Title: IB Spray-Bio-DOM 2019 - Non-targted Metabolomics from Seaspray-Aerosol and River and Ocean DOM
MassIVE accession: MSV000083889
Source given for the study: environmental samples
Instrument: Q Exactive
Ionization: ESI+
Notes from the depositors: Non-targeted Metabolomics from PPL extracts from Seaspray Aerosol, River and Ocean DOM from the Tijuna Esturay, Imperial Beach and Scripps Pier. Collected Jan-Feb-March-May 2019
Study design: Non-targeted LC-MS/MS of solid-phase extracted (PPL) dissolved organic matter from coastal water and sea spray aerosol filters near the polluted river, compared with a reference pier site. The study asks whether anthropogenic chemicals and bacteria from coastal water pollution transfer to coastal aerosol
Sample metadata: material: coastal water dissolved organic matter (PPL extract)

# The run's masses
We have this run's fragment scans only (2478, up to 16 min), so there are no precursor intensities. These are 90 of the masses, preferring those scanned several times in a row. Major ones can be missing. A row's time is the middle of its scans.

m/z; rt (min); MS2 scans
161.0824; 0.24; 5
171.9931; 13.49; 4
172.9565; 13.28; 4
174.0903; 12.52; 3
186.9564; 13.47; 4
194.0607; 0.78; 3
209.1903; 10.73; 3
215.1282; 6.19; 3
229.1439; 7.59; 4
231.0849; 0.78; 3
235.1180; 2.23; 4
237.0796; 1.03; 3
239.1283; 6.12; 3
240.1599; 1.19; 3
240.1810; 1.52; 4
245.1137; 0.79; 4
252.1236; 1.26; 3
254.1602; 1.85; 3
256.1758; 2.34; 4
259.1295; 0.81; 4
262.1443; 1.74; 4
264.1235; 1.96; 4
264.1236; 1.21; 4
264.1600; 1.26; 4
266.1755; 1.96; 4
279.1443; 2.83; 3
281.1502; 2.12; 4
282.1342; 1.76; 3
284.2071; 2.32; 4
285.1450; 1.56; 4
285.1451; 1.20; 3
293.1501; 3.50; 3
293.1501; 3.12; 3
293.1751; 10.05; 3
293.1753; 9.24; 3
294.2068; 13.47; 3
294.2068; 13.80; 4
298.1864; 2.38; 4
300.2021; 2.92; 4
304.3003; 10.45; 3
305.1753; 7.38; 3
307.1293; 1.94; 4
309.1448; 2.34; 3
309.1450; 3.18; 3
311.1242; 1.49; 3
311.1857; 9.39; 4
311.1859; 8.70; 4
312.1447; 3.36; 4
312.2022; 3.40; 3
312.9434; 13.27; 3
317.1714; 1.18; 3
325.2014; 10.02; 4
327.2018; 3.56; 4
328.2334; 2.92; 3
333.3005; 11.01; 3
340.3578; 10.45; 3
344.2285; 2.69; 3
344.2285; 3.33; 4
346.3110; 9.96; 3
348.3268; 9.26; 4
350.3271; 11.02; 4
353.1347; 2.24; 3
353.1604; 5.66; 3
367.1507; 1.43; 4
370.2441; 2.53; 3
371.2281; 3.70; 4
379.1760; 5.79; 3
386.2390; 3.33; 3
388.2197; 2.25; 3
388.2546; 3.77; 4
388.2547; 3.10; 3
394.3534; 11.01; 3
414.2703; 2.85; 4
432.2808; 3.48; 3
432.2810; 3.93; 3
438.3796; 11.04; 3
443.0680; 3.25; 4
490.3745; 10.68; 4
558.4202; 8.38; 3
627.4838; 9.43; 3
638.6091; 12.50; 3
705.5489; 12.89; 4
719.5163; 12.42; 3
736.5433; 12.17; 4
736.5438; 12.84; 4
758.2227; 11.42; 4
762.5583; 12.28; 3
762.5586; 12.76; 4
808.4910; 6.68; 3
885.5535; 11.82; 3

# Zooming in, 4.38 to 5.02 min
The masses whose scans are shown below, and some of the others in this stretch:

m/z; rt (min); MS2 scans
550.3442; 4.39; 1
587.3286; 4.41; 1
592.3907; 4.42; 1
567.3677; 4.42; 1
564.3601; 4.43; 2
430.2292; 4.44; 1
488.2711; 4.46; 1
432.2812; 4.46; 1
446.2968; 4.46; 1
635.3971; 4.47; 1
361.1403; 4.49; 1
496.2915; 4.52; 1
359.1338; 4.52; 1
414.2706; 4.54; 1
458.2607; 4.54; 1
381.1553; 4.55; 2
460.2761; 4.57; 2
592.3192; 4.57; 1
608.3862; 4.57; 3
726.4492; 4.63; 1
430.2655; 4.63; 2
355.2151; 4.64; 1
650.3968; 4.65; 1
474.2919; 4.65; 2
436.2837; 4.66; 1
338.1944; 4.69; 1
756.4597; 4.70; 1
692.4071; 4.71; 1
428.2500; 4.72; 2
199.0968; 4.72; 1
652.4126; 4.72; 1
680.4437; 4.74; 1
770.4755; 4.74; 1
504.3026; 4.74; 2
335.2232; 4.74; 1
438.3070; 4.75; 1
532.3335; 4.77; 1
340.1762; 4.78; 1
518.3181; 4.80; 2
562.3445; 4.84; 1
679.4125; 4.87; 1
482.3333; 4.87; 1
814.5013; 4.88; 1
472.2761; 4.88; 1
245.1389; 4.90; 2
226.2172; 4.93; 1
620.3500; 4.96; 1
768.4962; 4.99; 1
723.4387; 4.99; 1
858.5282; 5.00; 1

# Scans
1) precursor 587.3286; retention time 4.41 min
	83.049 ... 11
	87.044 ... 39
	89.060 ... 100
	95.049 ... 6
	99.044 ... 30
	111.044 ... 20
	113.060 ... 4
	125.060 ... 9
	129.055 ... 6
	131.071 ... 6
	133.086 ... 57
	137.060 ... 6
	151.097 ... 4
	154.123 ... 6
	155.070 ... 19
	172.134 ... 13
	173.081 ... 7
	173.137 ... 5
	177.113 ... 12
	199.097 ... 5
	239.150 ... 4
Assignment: Ion formula C26H51O14+; adduct and structure open. Confidence 0.97.
Annotated peaks:
  83.049 = C5H7O+
  87.044 = C4H7O2+
  89.060 = C4H9O2+
  95.049 = C6H7O+
  99.044 = C5H7O2+
  111.044 = C6H7O2+
  113.060 = C6H9O2+
  125.060 = C7H9O2+
  129.055 = C6H9O3+
  131.071 = C6H11O3+
  137.060 = C8H9O2+
  151.097 = C6H15O4+
  155.070 = C8H11O3+
  173.081 = C8H13O4+
  177.113 = C8H17O4+
  199.097 = C10H15O4+
  239.150 = C10H23O6+

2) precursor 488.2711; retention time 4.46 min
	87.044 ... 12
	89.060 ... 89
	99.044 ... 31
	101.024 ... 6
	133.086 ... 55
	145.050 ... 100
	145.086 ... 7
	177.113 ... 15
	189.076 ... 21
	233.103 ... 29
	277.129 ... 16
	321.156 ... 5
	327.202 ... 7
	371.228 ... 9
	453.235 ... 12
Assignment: Ion C20H42NO12+, likely [M+NH4]+ of C20H38O12; structure open. Confidence 1.00.
Annotated peaks:
  87.044 = C4H7O2+
  89.060 = C4H9O2+
  99.044 = C5H7O2+
  101.024 = C4H5O3+
  145.050 = C6H9O4+
  145.086 = C7H13O3+
  177.113 = C8H17O4+
  189.076 = C8H13O5+
  233.103 = C10H17O6+
  327.202 = C14H31O8+
  371.228 = C16H35O9+
  453.235 = C20H37O11+ (H2O + NH3 lost)
Chance of each structure for C20H38O12 [M+NH4]+:
  0.19 O=C(O)CCC(=O)OCCOCCOCCOCCOCCOCCOCCOCCO (in silico)
  0.81 not listed

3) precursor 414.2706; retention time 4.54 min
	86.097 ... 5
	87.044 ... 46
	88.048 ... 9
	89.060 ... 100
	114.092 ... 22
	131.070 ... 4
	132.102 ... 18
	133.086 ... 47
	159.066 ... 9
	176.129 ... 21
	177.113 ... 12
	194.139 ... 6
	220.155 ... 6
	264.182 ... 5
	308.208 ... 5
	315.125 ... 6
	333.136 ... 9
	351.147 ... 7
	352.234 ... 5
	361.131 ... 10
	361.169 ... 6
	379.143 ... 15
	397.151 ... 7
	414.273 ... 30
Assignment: Ion formula C18H40NO9+; adduct and structure open. Confidence 0.97.
Annotated peaks:
  87.044 = C4H7O2+
  89.060 = C4H9O2+
  131.070 = C6H11O3+
  159.066 = C7H11O4+
  176.129 = C8H18NO3+
  177.113 = C8H17O4+
  194.139 = C8H20NO4+
  220.155 = C10H22NO4+
  264.182 = C12H26NO5+
  308.208 = C14H30NO6+
  352.234 = C16H34NO7+ (C2H6O2 lost)
  414.273 = C18H40NO9+ (precursor)

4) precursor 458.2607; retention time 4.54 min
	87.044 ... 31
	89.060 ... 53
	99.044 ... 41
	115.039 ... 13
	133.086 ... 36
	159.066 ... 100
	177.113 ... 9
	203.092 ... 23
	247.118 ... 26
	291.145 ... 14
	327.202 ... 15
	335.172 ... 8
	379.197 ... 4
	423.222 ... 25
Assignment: Ion C19H40NO11+, likely [M+NH4]+ of C19H36O11; structure open. Confidence 0.96.
Annotated peaks:
  87.044 = C4H7O2+
  89.060 = C4H9O2+
  99.044 = C5H7O2+
  115.039 = C5H7O3+
  159.066 = C7H11O4+
  177.113 = C8H17O4+
  203.092 = C9H15O5+
  247.118 = C11H19O6+
  327.202 = C14H31O8+
  379.197 = C17H31O9+
  423.222 = C19H35O10+ (H2O + NH3 lost)
Chance of each structure for C19H36O11 [M+NH4]+:
  0.19 O=C(O)CCCC(=O)OCCOCCOCCOCCOCCOCCOCCO (in silico)
  0.81 not listed

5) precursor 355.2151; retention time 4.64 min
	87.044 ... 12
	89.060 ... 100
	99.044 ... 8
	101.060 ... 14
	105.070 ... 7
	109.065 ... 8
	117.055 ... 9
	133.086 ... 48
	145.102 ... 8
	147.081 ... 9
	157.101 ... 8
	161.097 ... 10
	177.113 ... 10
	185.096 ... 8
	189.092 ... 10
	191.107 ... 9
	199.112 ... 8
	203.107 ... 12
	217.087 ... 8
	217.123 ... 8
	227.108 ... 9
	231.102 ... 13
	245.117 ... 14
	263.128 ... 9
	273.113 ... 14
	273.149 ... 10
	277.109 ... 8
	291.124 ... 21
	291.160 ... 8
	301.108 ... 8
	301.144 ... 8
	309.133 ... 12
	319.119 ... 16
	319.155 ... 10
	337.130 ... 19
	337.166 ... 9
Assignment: Low-mass fragments fit 157.101 C12H13+, 145.102 C11H13+, 117.055 C5H9O3+, 109.065 C7H9O+, 105.070 C8H9+, 101.060 C5H9O2+, 99.044 C5H7O2+, 89.060 C4H9O2+, 87.044 C4H7O2+. Often a marker: 89.060 (polyethylene glycol unit); isomers are possible.

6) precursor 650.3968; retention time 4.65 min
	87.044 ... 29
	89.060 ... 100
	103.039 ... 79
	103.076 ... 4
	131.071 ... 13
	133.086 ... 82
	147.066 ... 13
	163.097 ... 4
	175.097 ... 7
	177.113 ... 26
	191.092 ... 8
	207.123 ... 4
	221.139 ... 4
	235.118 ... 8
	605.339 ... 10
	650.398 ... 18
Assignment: Ion C28H60NO15+, likely [M+NH4]+ of C28H56O15; structure open. Confidence 0.98. Class: Carboxylic acids and derivatives.
Annotated peaks:
  87.044 = C4H7O2+
  89.060 = C4H9O2+
  103.039 = C4H7O3+
  103.076 = C5H11O2+
  131.071 = C6H11O3+
  147.066 = C6H11O4+
  163.097 = C7H15O4+
  175.097 = C8H15O4+
  177.113 = C8H17O4+
  191.092 = C8H15O5+
  207.123 = C9H19O5+
  221.139 = C10H21O5+
  235.118 = C10H19O6+
  605.339 = C26H53O15+ (C2H7N lost)
  650.398 = C28H60NO15+ (precursor)
Chance of each structure for C28H56O15 [M+NH4]+:
  0.06 CCOC(=O)COCCOCCOCCOCCOCCOCCOCCOCCOCCOCCOCCOCCO (in silico)
  0.04 COC(=O)CCOCCOCCOCCOCCOCCOCCOCCOCCOCCOCCOCCOCCO
  0.90 not listed

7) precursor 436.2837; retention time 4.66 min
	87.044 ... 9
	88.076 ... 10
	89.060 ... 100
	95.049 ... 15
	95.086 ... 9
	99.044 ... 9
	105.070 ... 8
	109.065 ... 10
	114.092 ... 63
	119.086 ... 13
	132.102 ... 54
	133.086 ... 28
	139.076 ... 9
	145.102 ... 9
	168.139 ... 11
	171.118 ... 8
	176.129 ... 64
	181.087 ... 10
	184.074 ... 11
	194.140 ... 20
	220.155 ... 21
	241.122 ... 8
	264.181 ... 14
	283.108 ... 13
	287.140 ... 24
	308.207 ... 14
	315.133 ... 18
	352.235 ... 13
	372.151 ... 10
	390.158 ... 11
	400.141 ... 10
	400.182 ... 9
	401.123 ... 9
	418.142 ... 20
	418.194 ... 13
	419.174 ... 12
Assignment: Low-mass fragments fit 171.118 C13H15+, 168.139 C10H18NO+, 145.102 C11H13+, 139.076 C8H11O2+, 132.102 C6H14NO2+, 119.086 C9H11+, 114.092 C6H12NO+, 109.065 C7H9O+, 105.070 C8H9+, 99.044 C5H7O2+, 95.086 C7H11+, 95.049 C6H7O+, 89.060 C4H9O2+, 88.076 C4H10NO+, 87.044 C4H7O2+. Often a marker: 89.060 (polyethylene glycol unit); isomers are possible. Candidate ion formulas, none certain: C21H43NO6P+, score 0.33.

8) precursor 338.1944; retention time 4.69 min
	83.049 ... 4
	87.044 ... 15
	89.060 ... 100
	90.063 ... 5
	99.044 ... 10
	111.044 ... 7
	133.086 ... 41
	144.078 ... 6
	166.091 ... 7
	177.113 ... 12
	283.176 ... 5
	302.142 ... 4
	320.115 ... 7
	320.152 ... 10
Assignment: Low-mass fragments fit 111.044 C6H7O2+, 99.044 C5H7O2+, 89.060 C4H9O2+, 87.044 C4H7O2+. Often a marker: 89.060 (polyethylene glycol unit); isomers are possible.

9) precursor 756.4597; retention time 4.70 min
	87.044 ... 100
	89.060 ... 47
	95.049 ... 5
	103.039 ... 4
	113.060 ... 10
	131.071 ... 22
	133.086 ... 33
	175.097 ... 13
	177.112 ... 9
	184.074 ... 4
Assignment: Low-mass fragments fit 131.071 C6H11O3+, 113.060 C6H9O2+, 89.060 C4H9O2+, 87.044 C4H7O2+. Often a marker: 89.060 (polyethylene glycol unit); isomers are possible.

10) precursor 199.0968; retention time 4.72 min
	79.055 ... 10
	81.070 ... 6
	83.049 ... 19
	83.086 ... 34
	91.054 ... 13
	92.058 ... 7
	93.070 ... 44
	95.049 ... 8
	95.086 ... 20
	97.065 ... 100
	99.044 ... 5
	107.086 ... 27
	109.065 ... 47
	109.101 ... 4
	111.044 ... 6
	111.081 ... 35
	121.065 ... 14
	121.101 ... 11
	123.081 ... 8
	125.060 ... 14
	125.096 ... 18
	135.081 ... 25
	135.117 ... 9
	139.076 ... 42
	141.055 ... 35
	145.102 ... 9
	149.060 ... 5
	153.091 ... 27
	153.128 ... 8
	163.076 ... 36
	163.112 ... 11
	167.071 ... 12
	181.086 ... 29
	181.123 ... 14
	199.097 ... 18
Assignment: Ion C10H15O4+, likely [M+H]+ of C10H14O4; structure open. Confidence 0.97.
Annotated peaks:
  79.055 = C6H7+
  81.070 = C6H9+
  83.049 = C5H7O+
  83.086 = C6H11+
  91.054 = C7H7+
  93.070 = C7H9+
  95.049 = C6H7O+
  95.086 = C7H11+
  97.065 = C6H9O+
  99.044 = C5H7O2+
  107.086 = C8H11+ (C2H4O4 lost)
  109.065 = C7H9O+ (C3H6O3 lost)
  109.101 = C8H13+ (C2H2O4 lost)
  111.044 = C6H7O2+ (C4H8O2 lost)
  111.081 = C7H11O+ (C3H4O3 lost)
  121.065 = C8H9O+ (C2H6O3 lost)
  121.101 = C9H13+ (CH2O4 lost)
  123.081 = C8H11O+ (C2H4O3 lost)
  125.060 = C7H9O2+ (C3H6O2 lost)
  125.096 = C8H13O+ (C2H2O3 lost)
  135.081 = C9H11O+ (CH2O2 + H2O lost)
  139.076 = C8H11O2+ (C2H4O2 lost)
  141.055 = C7H9O3+ (C3H6O lost)
  149.060 = C9H9O2+
  153.091 = C9H13O2+ (CH2O2 lost)
  163.076 = C10H11O2+ (2 H2O lost)
  167.071 = C9H11O3+ (CH4O lost)
  181.086 = C10H13O3+ (H2O lost)
  199.097 = C10H15O4+ (precursor)

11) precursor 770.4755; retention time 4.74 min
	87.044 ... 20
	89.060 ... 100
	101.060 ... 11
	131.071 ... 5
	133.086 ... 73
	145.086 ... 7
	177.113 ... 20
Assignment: Ion C33H72NO18+, likely [M+NH4]+ of C33H68O18; structure open. Confidence 0.90.
Annotated peaks:
  87.044 = C4H7O2+
  89.060 = C4H9O2+
  101.060 = C5H9O2+
  131.071 = C6H11O3+
  145.086 = C7H13O3+
  177.113 = C8H17O4+
Chance of each structure for C33H68O18 [M+NH4]+:
  0.13 OCCOCCOCCOCCOCCOCC(COCCOCCOCCOCCOCCO)OCCOCCOCCOCCOCCO
  0.87 not listed

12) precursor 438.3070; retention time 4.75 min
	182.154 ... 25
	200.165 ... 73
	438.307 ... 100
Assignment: Ion formula C21H44NO8+; adduct and structure open. Confidence 0.91.
Annotated peaks:
  182.154 = C11H20NO+
  200.165 = C11H22NO2+
  438.307 = C21H44NO8+ (precursor)

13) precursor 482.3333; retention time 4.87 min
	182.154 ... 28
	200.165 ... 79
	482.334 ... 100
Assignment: Ion formula C23H48NO9+; adduct and structure open. Confidence 0.91.
Annotated peaks:
  182.154 = C11H20NO+
  200.165 = C11H22NO2+
  482.334 = C23H48NO9+ (precursor)

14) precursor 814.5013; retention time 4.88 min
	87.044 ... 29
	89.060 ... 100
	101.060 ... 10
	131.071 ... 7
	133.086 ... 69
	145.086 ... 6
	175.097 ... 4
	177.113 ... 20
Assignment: Ion C35H76NO19+, likely [M+NH4]+ of C35H72O19; structure open. Confidence 0.90.
Annotated peaks:
  87.044 = C4H7O2+
  89.060 = C4H9O2+
  101.060 = C5H9O2+
  131.071 = C6H11O3+
  145.086 = C7H13O3+
  175.097 = C8H15O4+
  177.113 = C8H17O4+
Chance of each structure for C35H72O19 [M+NH4]+:
  0.08 OCCOCCOCCOCCOCCOCCOCCOCCOCCOCCOCCOCCOCCOCCOCCOCCOCC(O)CO (in silico)
  0.05 OCCOCCOCCOCCOCC(COCCOCCOCCO)(COCCOCCOCCOCCO)COCCOCCOCCOCCO
  0.87 not listed

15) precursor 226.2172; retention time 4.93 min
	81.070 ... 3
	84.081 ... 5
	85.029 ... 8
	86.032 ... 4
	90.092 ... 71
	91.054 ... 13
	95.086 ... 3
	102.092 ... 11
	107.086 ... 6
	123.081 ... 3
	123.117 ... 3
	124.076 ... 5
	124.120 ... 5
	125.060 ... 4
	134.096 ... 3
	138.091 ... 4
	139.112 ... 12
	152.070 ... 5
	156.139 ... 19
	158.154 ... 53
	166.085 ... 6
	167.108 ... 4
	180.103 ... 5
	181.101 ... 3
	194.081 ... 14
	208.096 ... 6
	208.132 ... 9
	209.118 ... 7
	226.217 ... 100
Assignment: Ion formula C14H28NO+; adduct and structure open. Confidence 0.93.
Annotated peaks:
  81.070 = C6H9+
  84.081 = C5H10N+
  90.092 = C4H12NO+
  91.054 = C7H7+
  95.086 = C7H11+
  102.092 = C5H12NO+
  107.086 = C8H11+
  123.081 = C8H11O+
  123.117 = C9H15+
  139.112 = C9H15O+ (C5H13N lost)
  156.139 = C9H18NO+ (C5H10 lost)
  158.154 = C9H20NO+ (C5H8 lost)
  226.217 = C14H28NO+ (precursor)

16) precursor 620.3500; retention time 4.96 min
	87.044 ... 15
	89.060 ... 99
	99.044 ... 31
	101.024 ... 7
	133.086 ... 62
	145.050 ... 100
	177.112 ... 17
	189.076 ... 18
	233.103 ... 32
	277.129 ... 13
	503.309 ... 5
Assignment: Ion C26H54NO15+, likely [M+NH4]+ of C26H50O15; structure open. Confidence 0.99.
Annotated peaks:
  87.044 = C4H7O2+
  89.060 = C4H9O2+
  99.044 = C5H7O2+
  101.024 = C4H5O3+
  145.050 = C6H9O4+
  177.112 = C8H17O4+
  189.076 = C8H13O5+
  233.103 = C10H17O6+
  277.129 = C12H21O7+
Chance of each structure for C26H50O15 [M+NH4]+:
  0.13 O=C(O)CCC(=O)OCCOCCOCCOCCOCCOCCOCCOCCOCCOCCOCCO (in silico)
  0.87 not listed

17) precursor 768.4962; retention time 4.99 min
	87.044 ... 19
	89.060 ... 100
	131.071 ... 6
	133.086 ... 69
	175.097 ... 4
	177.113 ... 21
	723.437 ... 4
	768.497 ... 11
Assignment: Ion C34H74NO17+, likely [M+NH4]+ of C34H70O17; structure open. Confidence 0.90. Class: Organooxygen compounds.
Annotated peaks:
  87.044 = C4H7O2+
  89.060 = C4H9O2+
  131.071 = C6H11O3+
  175.097 = C8H15O4+
  177.113 = C8H17O4+
  723.437 = C32H67O17+ (C2H7N lost)
  768.497 = C34H74NO17+ (precursor)
Chance of each structure for C34H70O17 [M+NH4]+:
  0.07 CCC(CO)(COCCOCCOCCOCCOCCOCCOCCO)COCCOCCOCCOCCOCCOCCOCCO (in silico)
  0.04 CCC(COCCOCCOCCOCCO)(COCCOCCOCCOCCOCCO)COCCOCCOCCOCCOCCO (in silico)
  0.89 not listed

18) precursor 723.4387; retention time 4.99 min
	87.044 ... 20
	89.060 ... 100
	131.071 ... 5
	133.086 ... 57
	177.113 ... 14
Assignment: HO-PEG16-OH, OCCOCCOCCOCCOCCOCCOCCOCCOCCOCCOCCOCCOCCOCCOCCOCCO; C32H66O17, [M+H]+. No standard was run. Confidence 0.95. Class: Organooxygen compounds.
Annotated peaks:
  87.044 = C4H7O2+
  89.060 = C4H9O2+
  131.071 = C6H11O3+
  177.113 = C8H17O4+
Chance of each structure for C32H66O17 [M+H]+:
  0.95 HO-PEG16-OH, OCCOCCOCCOCCOCCOCCOCCOCCOCCOCCOCCOCCOCCOCCOCCOCCO
  0.05 not listed

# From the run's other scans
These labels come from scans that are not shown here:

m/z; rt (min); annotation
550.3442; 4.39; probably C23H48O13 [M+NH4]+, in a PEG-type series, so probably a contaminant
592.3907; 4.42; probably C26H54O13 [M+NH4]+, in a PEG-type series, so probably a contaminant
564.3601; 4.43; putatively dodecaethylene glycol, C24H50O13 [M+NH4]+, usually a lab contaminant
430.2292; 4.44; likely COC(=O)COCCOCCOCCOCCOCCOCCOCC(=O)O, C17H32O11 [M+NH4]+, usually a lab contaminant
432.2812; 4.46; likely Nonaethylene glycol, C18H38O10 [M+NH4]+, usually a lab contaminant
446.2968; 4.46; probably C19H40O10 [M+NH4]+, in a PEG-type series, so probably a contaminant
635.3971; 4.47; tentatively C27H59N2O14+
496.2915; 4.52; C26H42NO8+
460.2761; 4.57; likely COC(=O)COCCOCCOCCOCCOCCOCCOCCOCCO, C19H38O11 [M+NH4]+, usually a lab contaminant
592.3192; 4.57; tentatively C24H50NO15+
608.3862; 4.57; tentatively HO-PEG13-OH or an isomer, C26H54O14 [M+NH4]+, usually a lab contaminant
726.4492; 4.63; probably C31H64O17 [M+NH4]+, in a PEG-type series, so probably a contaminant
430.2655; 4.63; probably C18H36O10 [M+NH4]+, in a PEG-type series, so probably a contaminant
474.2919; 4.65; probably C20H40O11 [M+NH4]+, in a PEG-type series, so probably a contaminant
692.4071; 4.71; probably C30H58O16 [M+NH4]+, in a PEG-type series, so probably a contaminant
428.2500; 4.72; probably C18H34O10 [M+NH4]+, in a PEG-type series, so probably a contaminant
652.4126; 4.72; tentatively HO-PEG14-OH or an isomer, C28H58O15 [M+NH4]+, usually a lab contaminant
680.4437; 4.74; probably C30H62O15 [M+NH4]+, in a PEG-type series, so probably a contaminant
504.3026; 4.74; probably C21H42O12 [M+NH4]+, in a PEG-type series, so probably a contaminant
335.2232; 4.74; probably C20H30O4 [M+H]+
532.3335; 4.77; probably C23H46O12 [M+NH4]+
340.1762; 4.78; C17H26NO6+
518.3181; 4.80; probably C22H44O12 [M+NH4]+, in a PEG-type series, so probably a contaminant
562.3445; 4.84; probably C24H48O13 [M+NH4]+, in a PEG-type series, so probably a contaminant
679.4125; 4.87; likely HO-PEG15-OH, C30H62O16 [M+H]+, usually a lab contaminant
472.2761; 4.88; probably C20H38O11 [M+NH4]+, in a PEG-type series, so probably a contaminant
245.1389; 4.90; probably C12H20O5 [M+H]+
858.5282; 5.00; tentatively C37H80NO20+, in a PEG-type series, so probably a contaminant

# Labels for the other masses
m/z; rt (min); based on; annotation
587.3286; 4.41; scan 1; C26H51O14+
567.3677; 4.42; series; likely an ethoxylated polymer, one of a series with steps of C2H4O
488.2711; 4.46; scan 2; probably C20H38O12 [M+NH4]+, in a PEG-type series, so probably a contaminant
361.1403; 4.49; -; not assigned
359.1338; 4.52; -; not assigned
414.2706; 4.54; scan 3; C18H40NO9+
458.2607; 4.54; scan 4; probably C19H36O11 [M+NH4]+
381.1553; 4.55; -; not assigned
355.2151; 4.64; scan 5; not assigned
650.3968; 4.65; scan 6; probably C28H56O15 [M+NH4]+, in a PEG-type series, so probably a contaminant
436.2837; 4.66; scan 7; not assigned
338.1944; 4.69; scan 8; not assigned
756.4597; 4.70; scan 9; not assigned
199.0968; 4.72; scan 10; probably C10H14O4 [M+H]+
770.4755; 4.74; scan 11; probably C33H68O18 [M+NH4]+, in a PEG-type series, so probably a contaminant
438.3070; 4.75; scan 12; C21H44NO8+, in a PEG-type series, so probably a contaminant
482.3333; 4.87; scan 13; C23H48NO9+, in a PEG-type series, so probably a contaminant
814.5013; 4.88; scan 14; probably C35H72O19 [M+NH4]+, in a PEG-type series, so probably a contaminant
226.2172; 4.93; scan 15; C14H28NO+
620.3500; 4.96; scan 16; probably C26H50O15 [M+NH4]+, in a PEG-type series, so probably a contaminant
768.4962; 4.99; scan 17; probably C34H70O17 [M+NH4]+, in a PEG-type series, so probably a contaminant
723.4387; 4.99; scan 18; HO-PEG16-OH, C32H66O17 [M+H]+, usually a lab contaminant